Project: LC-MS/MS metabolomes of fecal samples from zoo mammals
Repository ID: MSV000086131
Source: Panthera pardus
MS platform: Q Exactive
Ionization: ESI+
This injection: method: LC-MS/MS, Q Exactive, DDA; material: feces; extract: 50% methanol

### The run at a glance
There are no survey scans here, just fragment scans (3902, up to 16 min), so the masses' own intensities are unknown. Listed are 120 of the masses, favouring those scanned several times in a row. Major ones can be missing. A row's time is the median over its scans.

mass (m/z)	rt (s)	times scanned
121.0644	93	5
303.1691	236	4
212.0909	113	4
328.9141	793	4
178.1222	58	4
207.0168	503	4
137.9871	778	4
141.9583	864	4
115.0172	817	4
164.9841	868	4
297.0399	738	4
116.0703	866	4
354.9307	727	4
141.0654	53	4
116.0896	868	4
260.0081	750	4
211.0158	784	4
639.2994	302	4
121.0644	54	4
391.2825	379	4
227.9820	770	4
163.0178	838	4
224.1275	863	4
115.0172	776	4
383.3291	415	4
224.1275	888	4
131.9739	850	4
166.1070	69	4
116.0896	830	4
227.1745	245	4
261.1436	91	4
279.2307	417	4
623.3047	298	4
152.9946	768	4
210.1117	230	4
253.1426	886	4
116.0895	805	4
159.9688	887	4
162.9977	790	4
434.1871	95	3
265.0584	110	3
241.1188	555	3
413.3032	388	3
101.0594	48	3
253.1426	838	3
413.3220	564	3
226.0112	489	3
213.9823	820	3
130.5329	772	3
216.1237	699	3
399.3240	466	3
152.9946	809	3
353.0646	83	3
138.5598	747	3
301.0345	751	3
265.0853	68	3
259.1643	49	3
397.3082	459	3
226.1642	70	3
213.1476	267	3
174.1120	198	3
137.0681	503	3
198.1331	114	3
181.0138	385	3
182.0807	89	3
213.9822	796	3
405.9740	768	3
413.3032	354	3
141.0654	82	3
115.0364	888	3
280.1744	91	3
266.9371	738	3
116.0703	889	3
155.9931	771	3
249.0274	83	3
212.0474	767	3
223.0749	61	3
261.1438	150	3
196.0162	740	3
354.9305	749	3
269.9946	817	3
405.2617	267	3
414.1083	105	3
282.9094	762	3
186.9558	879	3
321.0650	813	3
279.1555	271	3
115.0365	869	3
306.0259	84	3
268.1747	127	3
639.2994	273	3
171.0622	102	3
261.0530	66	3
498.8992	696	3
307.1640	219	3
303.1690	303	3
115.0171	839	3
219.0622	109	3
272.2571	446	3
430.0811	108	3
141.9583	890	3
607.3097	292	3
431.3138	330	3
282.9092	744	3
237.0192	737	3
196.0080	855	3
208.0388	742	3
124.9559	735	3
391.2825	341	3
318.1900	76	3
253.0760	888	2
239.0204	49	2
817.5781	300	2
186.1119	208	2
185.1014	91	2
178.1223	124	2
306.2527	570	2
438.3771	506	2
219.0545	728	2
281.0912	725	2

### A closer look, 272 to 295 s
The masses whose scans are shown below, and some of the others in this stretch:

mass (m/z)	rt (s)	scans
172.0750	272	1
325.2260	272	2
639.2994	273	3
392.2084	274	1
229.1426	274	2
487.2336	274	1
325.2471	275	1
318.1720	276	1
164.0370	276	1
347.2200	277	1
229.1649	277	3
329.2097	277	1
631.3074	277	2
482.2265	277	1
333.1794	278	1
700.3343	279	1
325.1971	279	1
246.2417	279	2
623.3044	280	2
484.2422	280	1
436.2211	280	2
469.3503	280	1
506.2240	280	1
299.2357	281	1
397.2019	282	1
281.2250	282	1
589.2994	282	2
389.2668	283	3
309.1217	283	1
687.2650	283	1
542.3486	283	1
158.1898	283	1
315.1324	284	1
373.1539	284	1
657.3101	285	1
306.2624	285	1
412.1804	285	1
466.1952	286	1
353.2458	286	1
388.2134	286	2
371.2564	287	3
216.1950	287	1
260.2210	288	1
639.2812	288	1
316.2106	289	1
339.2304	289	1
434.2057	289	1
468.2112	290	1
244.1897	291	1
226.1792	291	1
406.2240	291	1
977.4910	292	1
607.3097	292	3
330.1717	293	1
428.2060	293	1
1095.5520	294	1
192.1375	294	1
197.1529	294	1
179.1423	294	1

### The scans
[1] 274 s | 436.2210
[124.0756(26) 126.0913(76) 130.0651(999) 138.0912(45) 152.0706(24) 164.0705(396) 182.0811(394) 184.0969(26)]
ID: Tentative composition C25H30N3O4+.
Fragment ions:
m/z 126.0913 C7H12NO+
m/z 130.0651 C9H8N+
m/z 138.0912 C8H12NO+
m/z 164.0705 C9H10NO2+
m/z 182.0811 C9H12NO3+

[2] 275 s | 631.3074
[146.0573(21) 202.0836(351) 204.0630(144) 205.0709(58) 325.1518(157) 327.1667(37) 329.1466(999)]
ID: Tentative composition C33H44N4NaO7+.
Candidates for C33H44N4O7 [M+Na]+, with the chance of each:
CCC1=C(C)C(Cc2[nH]c(Cc3[nH]c(CC4NC(=O)C(C)=C4CCO)c(C)c3CCC(=O)O)c(CCC(=O)O)c2C)NC1=O: 0.25
something else: 0.75
Fragment ions:
m/z 202.0836 C10H13NNaO2+
m/z 204.0630 C9H11NNaO3+
m/z 325.1518 C17H22N2NaO3+

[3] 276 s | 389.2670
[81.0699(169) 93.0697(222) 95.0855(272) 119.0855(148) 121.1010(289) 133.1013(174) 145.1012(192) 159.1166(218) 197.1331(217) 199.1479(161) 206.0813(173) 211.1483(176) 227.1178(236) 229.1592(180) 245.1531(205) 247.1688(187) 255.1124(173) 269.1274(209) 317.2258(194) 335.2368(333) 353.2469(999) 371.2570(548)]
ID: The ion is C24H37O4+. Likely class: Steroids and steroid derivatives.
Fragment ions:
m/z 81.0699 C6H9+
m/z 93.0697 C7H9+
m/z 95.0855 C7H11+
m/z 119.0855 C9H11+
m/z 121.1010 C9H13+
m/z 133.1013 C10H13+
m/z 145.1012 C11H13+
m/z 159.1166 C12H15+
m/z 197.1331 C15H17+
m/z 199.1479 C15H19+
m/z 211.1483 C16H19+
m/z 229.1592 C16H21O+
m/z 245.1531 C16H21O2+
m/z 247.1688 C16H23O2+
m/z 317.2258 C24H29+
m/z 335.2368 C24H31O+ (3 H2O lost)
m/z 353.2469 C24H33O2+ (2 H2O lost)
m/z 371.2570 C24H35O3+ (H2O lost)

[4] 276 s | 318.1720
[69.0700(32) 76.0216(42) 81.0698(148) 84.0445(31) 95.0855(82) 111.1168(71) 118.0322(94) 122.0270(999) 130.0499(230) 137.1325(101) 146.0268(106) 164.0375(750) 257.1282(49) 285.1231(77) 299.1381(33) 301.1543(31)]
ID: Likely formula C15H27NO4S ([M+H]+, ion C15H28NO4S+).
Fragment ions:
m/z 76.0216 C2H6NS+
m/z 81.0698 C6H9+
m/z 95.0855 C7H11+
m/z 111.1168 C8H15+
m/z 118.0322 C4H8NOS+
m/z 122.0270 C3H8NO2S+
m/z 130.0499 C5H8NO3+
m/z 137.1325 C10H17+
m/z 146.0268 C5H8NO2S+
m/z 164.0375 C5H10NO3S+

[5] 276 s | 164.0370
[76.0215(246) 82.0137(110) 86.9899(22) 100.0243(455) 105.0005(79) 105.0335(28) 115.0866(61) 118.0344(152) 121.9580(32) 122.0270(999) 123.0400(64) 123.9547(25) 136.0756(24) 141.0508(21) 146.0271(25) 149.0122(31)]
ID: Putatively N-acetyl-l-cysteine (C5H9NO3S, [M+H]+): CC(=O)NC(CS)C(=O)O.
Fragment ions:
m/z 76.0215 C2H6NS+ (C3H4O3 lost)
m/z 86.9899 C3H3OS+ (C2H7NO2 lost)
m/z 105.0005 C3H5O2S+ (C2H5NO lost)
m/z 122.0270 C3H8NO2S+ (C2H2O lost)
m/z 146.0271 C5H8NO2S+ (H2O lost)

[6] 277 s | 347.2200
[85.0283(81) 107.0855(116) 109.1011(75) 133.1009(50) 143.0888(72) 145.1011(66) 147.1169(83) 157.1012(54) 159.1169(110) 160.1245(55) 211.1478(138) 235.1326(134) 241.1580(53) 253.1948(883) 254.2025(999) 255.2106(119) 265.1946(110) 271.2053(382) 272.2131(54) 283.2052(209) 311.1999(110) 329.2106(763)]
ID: The ion is C21H31O4+.
Fragment ions:
m/z 85.0283 C4H5O2+
m/z 107.0855 C8H11+
m/z 109.1011 C8H13+
m/z 133.1009 C10H13+
m/z 145.1011 C11H13+
m/z 147.1169 C11H15+
m/z 157.1012 C12H13+
m/z 159.1169 C12H15+
m/z 211.1478 C16H19+
m/z 235.1326 C14H19O3+
m/z 241.1580 C17H21O+
m/z 253.1948 C19H25+ (C2H6O4 lost)
m/z 254.2025 C19H26+•
m/z 255.2106 C19H27+ (C2H4O4 lost)
m/z 265.1946 C20H25+
m/z 271.2053 C19H27O+ (C2H4O3 lost)
m/z 283.2052 C20H27O+ (CH2O2 + H2O lost)
m/z 311.1999 C21H27O2+ (2 H2O lost)
m/z 329.2106 C21H29O3+ (H2O lost)

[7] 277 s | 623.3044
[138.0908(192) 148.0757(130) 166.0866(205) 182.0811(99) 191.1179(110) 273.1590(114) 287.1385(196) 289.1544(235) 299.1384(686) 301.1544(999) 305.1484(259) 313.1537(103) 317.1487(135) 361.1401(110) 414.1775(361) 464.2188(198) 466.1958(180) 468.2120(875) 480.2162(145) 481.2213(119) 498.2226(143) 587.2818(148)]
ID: Likely formula C33H42N4O8 ([M+H]+, ion C33H43N4O8+). Likely class: Tetrapyrroles and derivatives.
Fragment ions:
m/z 138.0908 C8H12NO+
m/z 148.0757 C9H10NO+
m/z 166.0866 C9H12NO2+
m/z 182.0811 C9H12NO3+
m/z 191.1179 C11H15N2O+
m/z 273.1590 C16H21N2O2+
m/z 287.1385 C16H19N2O3+
m/z 289.1544 C16H21N2O3+
m/z 299.1384 C17H19N2O3+
m/z 301.1544 C17H21N2O3+
m/z 305.1484 C16H21N2O4+
m/z 313.1537 C18H21N2O3+
m/z 317.1487 C17H21N2O4+
m/z 361.1401 C18H21N2O6+
m/z 414.1775 C22H26N2O6+•
m/z 466.1958 C25H28N3O6+
m/z 468.2120 C25H30N3O6+
m/z 480.2162 C31H30NO4+
m/z 481.2213 C28H33O7+
m/z 498.2226 C26H32N3O7+

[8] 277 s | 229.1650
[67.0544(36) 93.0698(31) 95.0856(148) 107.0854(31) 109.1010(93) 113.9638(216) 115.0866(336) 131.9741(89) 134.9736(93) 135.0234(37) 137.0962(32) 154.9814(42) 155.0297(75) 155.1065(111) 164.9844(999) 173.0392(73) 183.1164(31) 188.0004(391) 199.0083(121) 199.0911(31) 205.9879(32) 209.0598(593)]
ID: The ion is C10H21N4O2+. A better scan would help confirm this. Some main peaks are unassigned, so the spectrum may be mixed.

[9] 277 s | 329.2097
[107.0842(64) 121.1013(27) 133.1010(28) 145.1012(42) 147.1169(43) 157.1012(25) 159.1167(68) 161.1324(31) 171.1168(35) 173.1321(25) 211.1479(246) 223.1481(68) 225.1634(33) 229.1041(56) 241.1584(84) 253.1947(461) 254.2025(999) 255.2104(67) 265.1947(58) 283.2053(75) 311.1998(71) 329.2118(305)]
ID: The ion is C21H29O3+.
Fragment ions:
m/z 145.1012 C11H13+
m/z 147.1169 C11H15+
m/z 159.1167 C12H15+
m/z 211.1479 C16H19+
m/z 223.1481 C17H19+
m/z 241.1584 C17H21O+ (C4H8O2 lost)
m/z 253.1947 C19H25+ (C2H4O3 lost)
m/z 254.2025 C19H26+•
m/z 255.2104 C19H27+ (C2H2O3 lost)
m/z 265.1947 C20H25+ (CH2O2 + H2O lost)
m/z 283.2053 C20H27O+ (CH2O2 lost)
m/z 311.1998 C21H27O2+ (H2O lost)
m/z 329.2118 precursor

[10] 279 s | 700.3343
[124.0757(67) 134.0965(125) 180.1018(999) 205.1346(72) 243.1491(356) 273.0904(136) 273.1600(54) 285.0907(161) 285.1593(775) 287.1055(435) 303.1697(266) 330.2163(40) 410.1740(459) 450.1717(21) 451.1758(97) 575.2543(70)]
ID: Likely formula C35H49N5O8S ([M+H]+, ion C35H50N5O8S+). Likely class: Tetrapyrroles and derivatives.
Candidates for C35H49N5O8S [M+H]+, with the chance of each:
CCC1=C(C)C(Cc2[nH]c(Cc3[nH]c(CC4NC(=O)C(C)=C4CC)c(C)c3CCC(=O)O)c(CCC(=O)NCCS(=O)(=O)O)c2C)NC1=O (in silico): 0.06
CCC1=C(C)C(Cc2[nH]c(Cc3[nH]c(CC4NC(=O)C(C)=C4CC)c(C)c3CCC(=O)NCCS(=O)(=O)O)c(CCC(=O)O)c2C)NC1=O (in silico): 0.05
something else: 0.89
Fragment ions:
m/z 124.0757 C7H10NO+
m/z 134.0965 C9H12N+
m/z 180.1018 C10H14NO2+
m/z 243.1491 C15H19N2O+
m/z 273.1600 C16H21N2O2+
m/z 303.1697 C17H23N2O3+
m/z 410.1740 C19H28N3O5S+
m/z 451.1758 C26H27O7+

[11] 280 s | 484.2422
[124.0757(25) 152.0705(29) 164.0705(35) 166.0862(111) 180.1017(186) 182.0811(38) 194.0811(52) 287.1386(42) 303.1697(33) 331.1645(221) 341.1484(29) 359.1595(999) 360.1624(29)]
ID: Likely formula C26H33N3O6 ([M+H]+, ion C26H34N3O6+).
Fragment ions:
m/z 166.0862 C9H12NO2+
m/z 180.1017 C10H14NO2+
m/z 194.0811 C10H12NO3+
m/z 287.1386 C16H19N2O3+
m/z 331.1645 C18H23N2O4+
m/z 359.1595 C19H23N2O5+

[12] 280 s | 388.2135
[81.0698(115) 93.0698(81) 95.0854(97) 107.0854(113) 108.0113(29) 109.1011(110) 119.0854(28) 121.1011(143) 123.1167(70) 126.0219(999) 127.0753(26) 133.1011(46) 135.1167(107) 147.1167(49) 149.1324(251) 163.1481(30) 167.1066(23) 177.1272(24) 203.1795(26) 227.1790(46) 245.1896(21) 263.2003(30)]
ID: Likely formula C19H33NO5S ([M+H]+, ion C19H34NO5S+).
Candidates for C19H33NO5S [M+H]+, with the chance of each:
CC(=CCCC(C)=CCNCCS(=O)(=O)O)CCC=C(C)CCC(=O)O (in silico): 0.13
something else: 0.87
Fragment ions:
m/z 81.0698 C6H9+
m/z 93.0698 C7H9+
m/z 95.0854 C7H11+
m/z 107.0854 C8H11+
m/z 109.1011 C8H13+
m/z 121.1011 C9H13+
m/z 123.1167 C9H15+
m/z 126.0219 C2H8NO3S+
m/z 133.1011 C10H13+
m/z 135.1167 C10H15+
m/z 147.1167 C11H15+
m/z 149.1324 C11H17+
m/z 227.1790 C17H23+

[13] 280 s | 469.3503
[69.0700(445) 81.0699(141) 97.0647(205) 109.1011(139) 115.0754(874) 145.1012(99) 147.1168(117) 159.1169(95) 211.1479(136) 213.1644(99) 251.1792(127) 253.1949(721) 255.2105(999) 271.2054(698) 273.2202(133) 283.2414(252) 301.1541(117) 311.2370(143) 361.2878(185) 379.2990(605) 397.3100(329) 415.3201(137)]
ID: Likely formula C27H48O6 ([M+H]+, ion C27H49O6+).
Fragment ions:
m/z 69.0700 C5H9+
m/z 81.0699 C6H9+
m/z 97.0647 C6H9O+
m/z 109.1011 C8H13+
m/z 115.0754 C6H11O2+
m/z 145.1012 C11H13+
m/z 147.1168 C11H15+
m/z 159.1169 C12H15+
m/z 211.1479 C16H19+
m/z 213.1644 C16H21+
m/z 251.1792 C19H23+
m/z 253.1949 C19H25+
m/z 255.2105 C19H27+
m/z 379.2990 C27H39O+
m/z 397.3100 C27H41O2+
m/z 415.3201 C27H43O3+ (3 H2O lost)

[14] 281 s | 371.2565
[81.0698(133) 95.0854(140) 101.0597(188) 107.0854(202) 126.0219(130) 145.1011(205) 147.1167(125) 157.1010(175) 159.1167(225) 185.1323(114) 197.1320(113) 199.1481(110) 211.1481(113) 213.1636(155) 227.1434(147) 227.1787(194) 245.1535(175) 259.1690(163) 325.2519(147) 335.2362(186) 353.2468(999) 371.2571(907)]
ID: The ion is C24H35O3+. Likely class: Steroids and steroid derivatives.
Fragment ions:
m/z 81.0698 C6H9+
m/z 95.0854 C7H11+
m/z 101.0597 C5H9O2+
m/z 107.0854 C8H11+
m/z 145.1011 C11H13+
m/z 147.1167 C11H15+
m/z 157.1010 C12H13+
m/z 159.1167 C12H15+
m/z 185.1323 C14H17+
m/z 197.1320 C15H17+
m/z 199.1481 C15H19+
m/z 211.1481 C16H19+
m/z 213.1636 C16H21+
m/z 227.1434 C16H19O+
m/z 227.1787 C17H23+
m/z 245.1535 C16H21O2+
m/z 259.1690 C17H23O2+
m/z 325.2519 C23H33O+ (CH2O2 lost)
m/z 335.2362 C24H31O+ (2 H2O lost)
m/z 353.2468 C24H33O2+ (H2O lost)
m/z 371.2571 precursor

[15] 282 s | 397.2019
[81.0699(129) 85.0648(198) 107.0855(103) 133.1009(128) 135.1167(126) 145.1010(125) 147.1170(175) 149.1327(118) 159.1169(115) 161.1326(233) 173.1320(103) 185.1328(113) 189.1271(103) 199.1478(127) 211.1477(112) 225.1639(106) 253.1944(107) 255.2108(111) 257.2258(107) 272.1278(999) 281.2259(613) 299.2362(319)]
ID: Small ions: 173.1320 C13H17+, 161.1326 C12H17+, 159.1169 C12H15+, 149.1327 C11H17+, 147.1170 C11H15+, 145.1010 C11H13+, 135.1167 C10H15+, 133.1009 C10H13+, 107.0855 C8H11+, 85.0648 C5H9O+, 81.0699 C6H9+. Formula: undetermined. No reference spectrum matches.

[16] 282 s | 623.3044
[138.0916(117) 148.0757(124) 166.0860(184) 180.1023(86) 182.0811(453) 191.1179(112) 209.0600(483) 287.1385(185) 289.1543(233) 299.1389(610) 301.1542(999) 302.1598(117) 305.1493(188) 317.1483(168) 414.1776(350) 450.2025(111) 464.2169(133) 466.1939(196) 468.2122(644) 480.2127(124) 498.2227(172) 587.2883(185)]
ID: Likely formula C33H42N4O8 ([M+H]+, ion C33H43N4O8+).
Fragment ions:
m/z 138.0916 C8H12NO+
m/z 148.0757 C9H10NO+
m/z 166.0860 C9H12NO2+
m/z 180.1023 C10H14NO2+
m/z 182.0811 C9H12NO3+
m/z 191.1179 C11H15N2O+
m/z 209.0600 C14H9O2+
m/z 287.1385 C16H19N2O3+
m/z 289.1543 C16H21N2O3+
m/z 299.1389 C17H19N2O3+
m/z 301.1542 C17H21N2O3+
m/z 305.1493 C16H21N2O4+
m/z 317.1483 C17H21N2O4+
m/z 414.1776 C22H26N2O6+•
m/z 450.2025 C25H28N3O5+
m/z 464.2169 C26H30N3O5+
m/z 468.2122 C25H30N3O6+
m/z 480.2127 C26H30N3O6+
m/z 498.2227 C26H32N3O7+
m/z 587.2883 C33H39N4O6+ (2 H2O lost)

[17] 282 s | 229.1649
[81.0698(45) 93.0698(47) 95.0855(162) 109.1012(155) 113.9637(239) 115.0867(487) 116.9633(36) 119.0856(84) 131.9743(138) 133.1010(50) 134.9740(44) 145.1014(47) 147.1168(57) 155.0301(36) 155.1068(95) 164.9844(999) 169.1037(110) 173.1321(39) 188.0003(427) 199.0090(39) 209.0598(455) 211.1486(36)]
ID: The ion is C10H21N4O2+. A better scan would help confirm this. Some main peaks are unassigned, so the spectrum may be mixed.

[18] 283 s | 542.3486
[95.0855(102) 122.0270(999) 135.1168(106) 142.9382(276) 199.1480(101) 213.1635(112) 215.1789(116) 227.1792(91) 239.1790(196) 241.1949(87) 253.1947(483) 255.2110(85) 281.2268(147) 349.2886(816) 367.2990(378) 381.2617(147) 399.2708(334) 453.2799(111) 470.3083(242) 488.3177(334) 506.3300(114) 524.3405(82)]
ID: Likely formula C29H51NO6S ([M+H]+, ion C29H52NO6S+).
Fragment ions:
m/z 95.0855 C7H11+
m/z 122.0270 C3H8NO2S+
m/z 135.1168 C10H15+
m/z 199.1480 C15H19+
m/z 213.1635 C16H21+
m/z 215.1789 C16H23+
m/z 227.1792 C17H23+
m/z 239.1790 C18H23+
m/z 241.1949 C18H25+
m/z 253.1947 C19H25+
m/z 255.2110 C19H27+
m/z 281.2268 C21H29+
m/z 349.2886 C26H37+
m/z 367.2990 C26H39O+
m/z 381.2617 C26H37S+
m/z 399.2708 C26H39OS+
m/z 470.3083 C29H44NO2S+
m/z 488.3177 C29H46NO3S+ (3 H2O lost)
m/z 506.3300 C29H48NO4S+ (2 H2O lost)
m/z 524.3405 C29H50NO5S+ (H2O lost)

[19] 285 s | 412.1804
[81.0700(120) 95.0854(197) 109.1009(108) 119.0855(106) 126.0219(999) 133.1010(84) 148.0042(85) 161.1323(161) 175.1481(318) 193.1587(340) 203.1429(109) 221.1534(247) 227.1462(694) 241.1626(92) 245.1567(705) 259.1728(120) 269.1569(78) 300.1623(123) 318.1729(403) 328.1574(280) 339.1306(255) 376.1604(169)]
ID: Mass differences fit 2 H2O to 376.1604. Small ions: 161.1323 C12H17+, 133.1010 C10H13+, 119.0855 C9H11+, 109.1009 C8H13+, 95.0854 C7H11+, 81.0700 C6H9+. Candidate ion formulas, none certain: C17H34NO6S2+ 0.08. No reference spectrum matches.

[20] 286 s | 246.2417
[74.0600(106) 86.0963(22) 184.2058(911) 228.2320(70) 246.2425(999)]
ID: Likely formula C14H31NO2 ([M+H]+, ion C14H32NO2+).
Fragment ions:
m/z 74.0600 C3H8NO+
m/z 184.2058 C12H26N+ (C2H6O2 lost)
m/z 228.2320 C14H30NO+ (H2O lost)
m/z 246.2425 precursor

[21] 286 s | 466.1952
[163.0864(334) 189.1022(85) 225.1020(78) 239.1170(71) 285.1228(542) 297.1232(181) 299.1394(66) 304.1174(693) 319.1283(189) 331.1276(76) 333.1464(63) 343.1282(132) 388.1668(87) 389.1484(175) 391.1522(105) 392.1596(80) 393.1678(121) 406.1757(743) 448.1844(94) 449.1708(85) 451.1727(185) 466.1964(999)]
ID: Likely formula C25H27N3O6 ([M+H]+, ion C25H28N3O6+).
Candidates for C25H27N3O6 [M+H]+, with the chance of each:
Uroerythrin, C=CC1=C(C)C(=O)N=C1C=c1[nH]c(=Cc2[nH]c(O)c(C)c2CCC(=O)O)c(CCC(=O)O)c1C: 0.29
C=CC1=C(C)C(=Cc2[nH]c(C=C3NC(=O)C(C)=C3CCC(=O)O)c(CCC(=O)O)c2C)NC1=O: 0.25
something else: 0.46
Fragment ions:
m/z 163.0864 C9H11N2O+
m/z 189.1022 C11H13N2O+
m/z 225.1020 C14H13N2O+
m/z 239.1170 C15H15N2O+
m/z 285.1228 C16H17N2O3+
m/z 297.1232 C17H17N2O3+
m/z 299.1394 C17H19N2O3+
m/z 304.1174 C16H18NO5+
m/z 319.1283 C16H19N2O5+
m/z 331.1276 C17H19N2O5+
m/z 343.1282 C18H19N2O5+
m/z 389.1484 C23H21N2O4+ (C2H7NO2 lost)
m/z 391.1522 C22H21N3O4+•
m/z 392.1596 C22H22N3O4+ (C3H6O2 lost)
m/z 393.1678 C22H23N3O4+•
m/z 406.1757 C23H24N3O4+ (C2H4O2 lost)
m/z 449.1708 C25H25N2O6+ (NH3 lost)
m/z 451.1727 C24H25N3O6+•
m/z 466.1964 precursor

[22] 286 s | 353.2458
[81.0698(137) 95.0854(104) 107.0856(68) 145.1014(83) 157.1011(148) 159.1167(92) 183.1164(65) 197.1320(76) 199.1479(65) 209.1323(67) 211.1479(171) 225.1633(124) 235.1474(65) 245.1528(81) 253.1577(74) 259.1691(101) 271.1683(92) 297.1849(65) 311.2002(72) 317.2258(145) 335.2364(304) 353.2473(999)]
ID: The ion is C24H33O2+.
Fragment ions:
m/z 81.0698 C6H9+
m/z 95.0854 C7H11+
m/z 107.0856 C8H11+
m/z 145.1014 C11H13+
m/z 157.1011 C12H13+
m/z 159.1167 C12H15+
m/z 183.1164 C14H15+
m/z 197.1320 C15H17+
m/z 199.1479 C15H19+
m/z 209.1323 C16H17+
m/z 211.1479 C16H19+
m/z 225.1633 C17H21+
m/z 235.1474 C18H19+
m/z 245.1528 C16H21O2+
m/z 253.1577 C18H21O+
m/z 259.1691 C17H23O2+ (C7H10 lost)
m/z 271.1683 C18H23O2+ (C6H10 lost)
m/z 297.1849 C20H25O2+ (C4H8 lost)
m/z 311.2002 C21H27O2+ (C3H6 lost)
m/z 317.2258 C24H29+ (2 H2O lost)
m/z 335.2364 C24H31O+ (H2O lost)
m/z 353.2473 precursor

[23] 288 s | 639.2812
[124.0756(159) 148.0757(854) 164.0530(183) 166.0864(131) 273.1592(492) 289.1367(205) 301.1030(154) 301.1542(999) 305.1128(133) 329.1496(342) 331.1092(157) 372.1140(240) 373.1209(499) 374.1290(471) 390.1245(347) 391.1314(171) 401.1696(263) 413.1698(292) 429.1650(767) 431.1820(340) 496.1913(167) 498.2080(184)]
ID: Small ions: 166.0864 C9H12NO2+, 124.0756 C7H10NO+. Formula: undetermined. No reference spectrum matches.

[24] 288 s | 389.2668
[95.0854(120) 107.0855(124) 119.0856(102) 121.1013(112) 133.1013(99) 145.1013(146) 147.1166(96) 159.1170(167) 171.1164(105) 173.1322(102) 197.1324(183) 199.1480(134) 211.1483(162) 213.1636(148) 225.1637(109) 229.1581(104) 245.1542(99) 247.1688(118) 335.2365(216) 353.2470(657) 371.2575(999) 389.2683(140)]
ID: The ion is C24H37O4+. Likely class: Steroids and steroid derivatives.
Fragment ions:
m/z 95.0854 C7H11+
m/z 107.0855 C8H11+
m/z 119.0856 C9H11+
m/z 121.1013 C9H13+
m/z 133.1013 C10H13+
m/z 145.1013 C11H13+
m/z 147.1166 C11H15+
m/z 159.1170 C12H15+
m/z 171.1164 C13H15+
m/z 173.1322 C13H17+
m/z 197.1324 C15H17+
m/z 199.1480 C15H19+
m/z 211.1483 C16H19+
m/z 213.1636 C16H21+
m/z 225.1637 C17H21+
m/z 229.1581 C16H21O+
m/z 245.1542 C16H21O2+
m/z 247.1688 C16H23O2+
m/z 335.2365 C24H31O+ (3 H2O lost)
m/z 353.2470 C24H33O2+ (2 H2O lost)
m/z 371.2575 C24H35O3+ (H2O lost)
m/z 389.2683 precursor

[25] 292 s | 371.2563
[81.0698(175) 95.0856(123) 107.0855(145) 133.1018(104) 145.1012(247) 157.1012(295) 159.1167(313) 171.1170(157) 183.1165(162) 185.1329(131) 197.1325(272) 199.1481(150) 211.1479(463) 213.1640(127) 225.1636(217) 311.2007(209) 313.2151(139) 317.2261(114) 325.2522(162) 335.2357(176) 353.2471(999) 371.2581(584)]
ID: The ion is C24H35O3+.
Fragment ions:
m/z 81.0698 C6H9+
m/z 95.0856 C7H11+
m/z 107.0855 C8H11+
m/z 133.1018 C10H13+
m/z 145.1012 C11H13+
m/z 157.1012 C12H13+
m/z 159.1167 C12H15+
m/z 171.1170 C13H15+
m/z 183.1165 C14H15+
m/z 185.1329 C14H17+
m/z 197.1325 C15H17+
m/z 199.1481 C15H19+
m/z 211.1479 C16H19+
m/z 213.1640 C16H21+
m/z 225.1636 C17H21+
m/z 311.2007 C21H27O2+ (C3H8O lost)
m/z 313.2151 C21H29O2+ (C3H6O lost)
m/z 317.2261 C24H29+ (3 H2O lost)
m/z 325.2522 C23H33O+ (CH2O2 lost)
m/z 335.2357 C24H31O+ (2 H2O lost)
m/z 353.2471 C24H33O2+ (H2O lost)
m/z 371.2581 precursor

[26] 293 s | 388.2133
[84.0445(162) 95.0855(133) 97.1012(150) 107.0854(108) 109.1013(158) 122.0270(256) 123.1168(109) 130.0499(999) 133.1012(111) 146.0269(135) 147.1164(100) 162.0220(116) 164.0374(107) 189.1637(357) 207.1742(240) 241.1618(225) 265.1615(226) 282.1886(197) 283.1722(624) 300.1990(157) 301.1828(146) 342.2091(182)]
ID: Likely formula C19H33NO5S ([M+H]+, ion C19H34NO5S+). Likely class: Carboxylic acids and derivatives.
Fragment ions:
m/z 84.0445 C4H6NO+
m/z 95.0855 C7H11+
m/z 97.1012 C7H13+
m/z 107.0854 C8H11+
m/z 109.1013 C8H13+
m/z 122.0270 C3H8NO2S+
m/z 123.1168 C9H15+
m/z 130.0499 C5H8NO3+
m/z 133.1012 C10H13+
m/z 146.0269 C5H8NO2S+
m/z 147.1164 C11H15+
m/z 162.0220 C5H8NO3S+
m/z 164.0374 C5H10NO3S+
m/z 189.1637 C14H21+
m/z 207.1742 C14H23O+
m/z 241.1618 C14H25OS+
m/z 265.1615 C16H25OS+
m/z 282.1886 C16H28NOS+
m/z 283.1722 C16H27O2S+
m/z 300.1990 C16H30NO2S+ (C3H4O3 lost)
m/z 301.1828 C16H29O3S+ (C3H5NO2 lost)
m/z 342.2091 C18H32NO3S+ (CH2O2 lost)

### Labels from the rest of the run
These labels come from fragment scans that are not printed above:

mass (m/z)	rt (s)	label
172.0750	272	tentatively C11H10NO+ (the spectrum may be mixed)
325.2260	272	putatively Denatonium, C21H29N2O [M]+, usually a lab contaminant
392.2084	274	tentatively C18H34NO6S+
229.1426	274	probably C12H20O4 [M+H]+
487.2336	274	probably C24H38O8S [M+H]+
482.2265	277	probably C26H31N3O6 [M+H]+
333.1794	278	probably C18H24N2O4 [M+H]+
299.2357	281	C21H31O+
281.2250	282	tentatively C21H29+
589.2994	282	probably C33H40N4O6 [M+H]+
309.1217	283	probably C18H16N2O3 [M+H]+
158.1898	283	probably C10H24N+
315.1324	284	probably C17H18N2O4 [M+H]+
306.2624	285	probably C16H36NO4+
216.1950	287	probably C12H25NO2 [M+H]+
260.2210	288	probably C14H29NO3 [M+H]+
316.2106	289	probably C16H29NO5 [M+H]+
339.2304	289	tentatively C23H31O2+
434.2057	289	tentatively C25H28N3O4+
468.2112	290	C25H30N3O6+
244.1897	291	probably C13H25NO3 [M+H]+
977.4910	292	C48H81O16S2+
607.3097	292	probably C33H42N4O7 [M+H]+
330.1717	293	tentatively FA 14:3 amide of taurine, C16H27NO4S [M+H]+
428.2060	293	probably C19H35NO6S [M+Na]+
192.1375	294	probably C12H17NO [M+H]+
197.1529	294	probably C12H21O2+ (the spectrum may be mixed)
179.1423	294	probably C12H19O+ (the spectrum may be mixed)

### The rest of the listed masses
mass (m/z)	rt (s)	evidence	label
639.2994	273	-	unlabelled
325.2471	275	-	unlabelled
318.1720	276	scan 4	probably C15H27NO4S [M+H]+
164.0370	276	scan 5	putatively N-acetyl-l-cysteine, C5H9NO3S [M+H]+
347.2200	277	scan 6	C21H31O4+
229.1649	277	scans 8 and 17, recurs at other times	probably C10H21N4O2+ (the spectrum may be mixed) (perhaps background, or a peak's tail)
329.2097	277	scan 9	C21H29O3+
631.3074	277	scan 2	tentatively C33H44N4NaO7+
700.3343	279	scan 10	probably C35H49N5O8S [M+H]+
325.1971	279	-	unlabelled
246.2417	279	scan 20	probably C14H31NO2 [M+H]+
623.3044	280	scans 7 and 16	probably C33H42N4O8 [M+H]+
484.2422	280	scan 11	probably C26H33N3O6 [M+H]+
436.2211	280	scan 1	tentatively C25H30N3O4+
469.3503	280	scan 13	probably C27H48O6 [M+H]+
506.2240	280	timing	probably [M+Na]+ of the molecule that gives 484.2422 (C26H33N3O6)
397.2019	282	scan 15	unlabelled
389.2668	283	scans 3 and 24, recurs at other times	C24H37O4+ (perhaps background, or a peak's tail)
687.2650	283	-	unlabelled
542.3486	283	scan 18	probably C29H51NO6S [M+H]+
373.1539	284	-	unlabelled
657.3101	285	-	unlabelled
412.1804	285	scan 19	unlabelled
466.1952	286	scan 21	probably C25H27N3O6 [M+H]+
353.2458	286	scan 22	C24H33O2+
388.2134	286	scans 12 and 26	probably C19H33NO5S [M+H]+
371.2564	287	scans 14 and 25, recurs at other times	C24H35O3+ (perhaps background, or a peak's tail)
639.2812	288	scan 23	unlabelled
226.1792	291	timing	probably [M+H-H2O]+ of the molecule that gives 244.1897 (C13H25NO3)
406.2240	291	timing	probably [M+H]+ of the molecule that gives 428.2060 (C19H35NO6S)
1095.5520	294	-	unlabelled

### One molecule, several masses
- At 280 s, 2 masses probably come from one molecule, C26H33N3O6: 484.2422 [M+H]+ and 506.2240 [M+Na]+.
- At 291 s, 2 masses probably come from one molecule, C13H25NO3: 244.1897 [M+H]+ and 226.1792 [M+H-H2O]+.
- At 293 s, 2 masses probably come from one molecule, C19H35NO6S: 428.2060 [M+Na]+ and 406.2240 [M+H]+.